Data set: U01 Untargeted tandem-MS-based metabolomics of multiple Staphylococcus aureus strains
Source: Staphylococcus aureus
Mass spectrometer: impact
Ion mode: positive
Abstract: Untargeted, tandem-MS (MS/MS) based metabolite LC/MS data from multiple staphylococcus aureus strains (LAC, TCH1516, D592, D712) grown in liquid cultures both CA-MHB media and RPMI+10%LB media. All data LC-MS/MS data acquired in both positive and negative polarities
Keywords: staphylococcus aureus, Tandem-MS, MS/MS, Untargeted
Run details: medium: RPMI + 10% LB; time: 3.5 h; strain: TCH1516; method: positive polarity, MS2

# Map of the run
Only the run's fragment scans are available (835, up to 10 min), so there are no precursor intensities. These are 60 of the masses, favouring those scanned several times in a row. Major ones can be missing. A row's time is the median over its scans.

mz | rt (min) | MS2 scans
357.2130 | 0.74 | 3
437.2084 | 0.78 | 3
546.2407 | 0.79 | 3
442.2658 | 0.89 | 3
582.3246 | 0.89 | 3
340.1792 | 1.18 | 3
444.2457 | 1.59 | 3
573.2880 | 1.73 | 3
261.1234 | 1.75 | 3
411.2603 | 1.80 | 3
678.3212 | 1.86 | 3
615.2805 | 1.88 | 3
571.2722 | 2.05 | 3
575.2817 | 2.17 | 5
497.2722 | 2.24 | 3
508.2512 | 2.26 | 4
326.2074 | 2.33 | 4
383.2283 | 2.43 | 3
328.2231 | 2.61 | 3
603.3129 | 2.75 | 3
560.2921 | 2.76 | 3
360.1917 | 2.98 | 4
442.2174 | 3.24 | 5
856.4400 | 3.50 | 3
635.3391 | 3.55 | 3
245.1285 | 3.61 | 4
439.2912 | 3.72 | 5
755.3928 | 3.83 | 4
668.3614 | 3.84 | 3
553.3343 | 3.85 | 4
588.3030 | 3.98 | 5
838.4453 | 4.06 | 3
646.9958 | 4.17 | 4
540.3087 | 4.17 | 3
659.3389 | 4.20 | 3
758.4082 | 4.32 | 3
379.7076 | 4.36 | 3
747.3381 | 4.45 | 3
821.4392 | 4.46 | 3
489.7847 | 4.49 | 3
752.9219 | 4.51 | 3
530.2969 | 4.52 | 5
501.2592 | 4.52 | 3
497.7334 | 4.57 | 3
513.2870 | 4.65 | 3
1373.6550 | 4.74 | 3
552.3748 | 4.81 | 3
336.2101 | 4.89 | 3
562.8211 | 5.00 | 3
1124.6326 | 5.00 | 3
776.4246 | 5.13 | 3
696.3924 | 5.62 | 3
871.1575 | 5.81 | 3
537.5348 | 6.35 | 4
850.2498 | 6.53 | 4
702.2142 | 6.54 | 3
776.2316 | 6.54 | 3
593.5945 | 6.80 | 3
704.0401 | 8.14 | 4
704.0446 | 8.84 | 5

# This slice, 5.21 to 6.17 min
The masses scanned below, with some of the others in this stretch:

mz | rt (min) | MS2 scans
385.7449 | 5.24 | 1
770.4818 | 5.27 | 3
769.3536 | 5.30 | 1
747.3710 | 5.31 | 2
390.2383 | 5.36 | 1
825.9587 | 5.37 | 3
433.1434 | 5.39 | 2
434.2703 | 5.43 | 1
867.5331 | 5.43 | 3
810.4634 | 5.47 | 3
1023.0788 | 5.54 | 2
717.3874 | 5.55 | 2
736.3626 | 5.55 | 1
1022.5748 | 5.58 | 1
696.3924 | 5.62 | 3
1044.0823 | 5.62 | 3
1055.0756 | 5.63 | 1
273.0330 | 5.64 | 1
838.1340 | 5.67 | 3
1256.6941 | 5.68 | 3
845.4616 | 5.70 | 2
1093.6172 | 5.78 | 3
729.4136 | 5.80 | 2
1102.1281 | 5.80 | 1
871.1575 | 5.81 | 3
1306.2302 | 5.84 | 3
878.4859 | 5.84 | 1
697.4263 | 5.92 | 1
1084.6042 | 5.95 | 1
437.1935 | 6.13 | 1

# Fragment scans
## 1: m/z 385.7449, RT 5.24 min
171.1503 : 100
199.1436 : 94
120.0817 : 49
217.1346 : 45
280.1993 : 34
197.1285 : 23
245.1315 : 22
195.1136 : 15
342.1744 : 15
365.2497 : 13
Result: Small ions: 171.1503 C9H19N2O+, 120.0817 C8H10N+.

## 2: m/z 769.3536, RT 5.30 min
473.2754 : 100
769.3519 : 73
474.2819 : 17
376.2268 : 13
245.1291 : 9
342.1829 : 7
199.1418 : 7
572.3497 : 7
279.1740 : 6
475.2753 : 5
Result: Likely formula C39H50N6O9 ([M+Na]+, ion C39H50N6NaO9+). This ion alone may not settle the call.
Peaks: 199.1418 C8H20N2NaO2+; 279.1740 C20H23O+; 769.3519 C39H50N6NaO9+ (precursor)

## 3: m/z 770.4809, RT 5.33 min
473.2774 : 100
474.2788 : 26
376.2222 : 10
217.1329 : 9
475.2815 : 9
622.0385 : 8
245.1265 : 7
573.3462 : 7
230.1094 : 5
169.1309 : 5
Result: Likely formula C40H63N7O8 ([M+H]+, ion C40H64N7O8+). Likely class: Polypeptides.
Possible structures for C40H63N7O8 [M+H]+ (probability): CC(C)CC(NC(=O)C(Cc1ccccc1)NC(=O)C1CCCN1C(=O)C1CCCN1C(=O)C(NC(=O)C(NC(=O)C(N)C(C)C)C(C)C)C(C)C)C(=O)O (in silico), p=15%; other, p=85%
Peaks: 217.1329 C13H17N2O+

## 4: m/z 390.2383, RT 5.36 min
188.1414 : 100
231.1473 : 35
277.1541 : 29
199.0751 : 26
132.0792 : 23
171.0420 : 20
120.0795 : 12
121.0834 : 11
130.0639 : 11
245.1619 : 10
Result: Ion formula probably C21H32N3O4+. A better scan would help confirm this.
Peaks: 120.0795 C8H10N+; 130.0639 C9H8N+; 132.0792 C9H10N+; 188.1414 C13H18N+; 199.0751 C13H11O2+; 231.1473 C14H19N2O+; 277.1541 C15H21N2O3+

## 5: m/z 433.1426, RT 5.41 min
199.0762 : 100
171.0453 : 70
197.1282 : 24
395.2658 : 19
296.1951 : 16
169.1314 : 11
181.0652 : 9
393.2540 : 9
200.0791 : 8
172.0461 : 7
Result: Tentatively CCOc1ccc2ccccc2c1C(=O)NC(C(=O)O)C1NC(C(=O)O)C(C)(C)S1 (C21H24N2O6S, [M+H]+).
Possible structures for C21H24N2O6S [M+H]+ (probability): CCOc1ccc2ccccc2c1C(=O)NC(C(=O)O)C1NC(C(=O)O)C(C)(C)S1, p=51%; other, p=49%
Peaks: 171.0453 C11H7O2+; 197.1282 C10H17N2O2+

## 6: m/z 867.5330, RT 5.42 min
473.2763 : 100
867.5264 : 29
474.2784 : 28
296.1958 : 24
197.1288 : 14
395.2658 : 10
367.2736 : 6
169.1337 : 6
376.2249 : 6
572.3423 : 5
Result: Likely formula C45H70N8O9 ([M+H]+, ion C45H71N8O9+).
Peaks: 169.1337 C9H17N2O+; 197.1288 C10H17N2O2+; 296.1958 C15H26N3O3+; 367.2736 C24H35N2O+; 867.5264 C45H71N8O9+ (precursor)

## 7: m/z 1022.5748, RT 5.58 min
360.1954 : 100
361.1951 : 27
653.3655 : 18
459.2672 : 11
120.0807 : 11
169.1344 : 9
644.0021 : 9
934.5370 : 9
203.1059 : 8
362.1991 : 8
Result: Small ions: 169.1344 C9H17N2O+, 120.0807 C8H10N+.

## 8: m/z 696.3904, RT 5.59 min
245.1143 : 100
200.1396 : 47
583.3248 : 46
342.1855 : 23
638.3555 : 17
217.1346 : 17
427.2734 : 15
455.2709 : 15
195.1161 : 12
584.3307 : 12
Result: Unassigned.

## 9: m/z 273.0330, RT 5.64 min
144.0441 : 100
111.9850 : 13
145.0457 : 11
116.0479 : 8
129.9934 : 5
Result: Likely Indolokine A5, O=C(O)c1csc(C(=O)c2c[nH]c3ccccc23)n1 (C13H8N2O3S, [M+H]+). Likely class: Indoles and derivatives.
Possible structures for C13H8N2O3S [M+H]+ (probability): Indolokine A5, O=C(O)c1csc(C(=O)c2c[nH]c3ccccc23)n1, p=74%; 1H-indole-3-carbonyl 1,3-thiazole-4-carboxylate, O=C(OC(=O)c1c[nH]c2ccccc12)c1cscn1, p=3%; other, p=23%
Peaks: 111.9850 C4H2NOS+; 116.0479 C8H6N+ from *c1c[nH]c2ccccc12; 144.0441 C9H6NO+ from *C(=O)c1c[nH]c2ccccc12

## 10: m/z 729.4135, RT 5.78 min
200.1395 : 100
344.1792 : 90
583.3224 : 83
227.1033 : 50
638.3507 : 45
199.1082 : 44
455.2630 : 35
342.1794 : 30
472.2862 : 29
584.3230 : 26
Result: Neutral losses: C3H9NO2 to 638.3507.

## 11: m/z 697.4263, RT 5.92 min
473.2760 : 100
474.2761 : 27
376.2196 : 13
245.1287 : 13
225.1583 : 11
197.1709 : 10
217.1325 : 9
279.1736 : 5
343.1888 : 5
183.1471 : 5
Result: Likely formula C37H56N6O7 ([M+H]+, ion C37H57N6O7+). Likely class: Polypeptides.
Peaks: 217.1325 C13H17N2O+; 225.1583 C12H21N2O2+; 245.1287 C14H17N2O2+; 279.1736 C20H23O+

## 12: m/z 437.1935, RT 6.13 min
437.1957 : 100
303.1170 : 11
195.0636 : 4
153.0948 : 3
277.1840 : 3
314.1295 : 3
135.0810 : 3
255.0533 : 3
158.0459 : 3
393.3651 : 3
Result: The ion is C24H30NaO6+. A better scan would help confirm this.

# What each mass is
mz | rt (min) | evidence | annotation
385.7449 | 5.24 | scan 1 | no label
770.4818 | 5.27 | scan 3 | probably C40H63N7O8 [M+H]+
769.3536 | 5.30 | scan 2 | probably C39H50N6O9 [M+Na]+
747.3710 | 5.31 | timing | probably [M+H]+ of the molecule that gives 769.3536 (C39H50N6O9)
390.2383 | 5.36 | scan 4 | tentatively C21H32N3O4+
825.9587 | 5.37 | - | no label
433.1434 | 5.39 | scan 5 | tentatively CCOc1ccc2ccccc2c1C(=O)NC(C(=O)O)C1NC(C(=O)O)C(C)(C)S1, C21H24N2O6S [M+H]+
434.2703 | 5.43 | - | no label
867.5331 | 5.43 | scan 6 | probably C45H70N8O9 [M+H]+
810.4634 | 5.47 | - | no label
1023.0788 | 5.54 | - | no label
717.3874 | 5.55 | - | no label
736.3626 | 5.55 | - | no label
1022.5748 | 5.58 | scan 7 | no label
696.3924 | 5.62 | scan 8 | no label
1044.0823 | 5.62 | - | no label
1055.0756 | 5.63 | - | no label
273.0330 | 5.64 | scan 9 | likely Indolokine A5, C13H8N2O3S [M+H]+
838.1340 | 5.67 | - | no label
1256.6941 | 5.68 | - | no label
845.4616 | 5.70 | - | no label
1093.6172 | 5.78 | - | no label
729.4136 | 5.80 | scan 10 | no label
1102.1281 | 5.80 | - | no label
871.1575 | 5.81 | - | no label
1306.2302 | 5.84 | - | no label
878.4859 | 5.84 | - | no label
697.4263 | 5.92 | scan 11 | probably C37H56N6O7 [M+H]+
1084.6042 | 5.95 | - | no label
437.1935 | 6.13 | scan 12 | probably C24H30NaO6+

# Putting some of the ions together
- At 5.30 min, 2 masses probably come from one molecule, C39H50N6O9: 769.3536 [M+Na]+ and 747.3710 [M+H]+.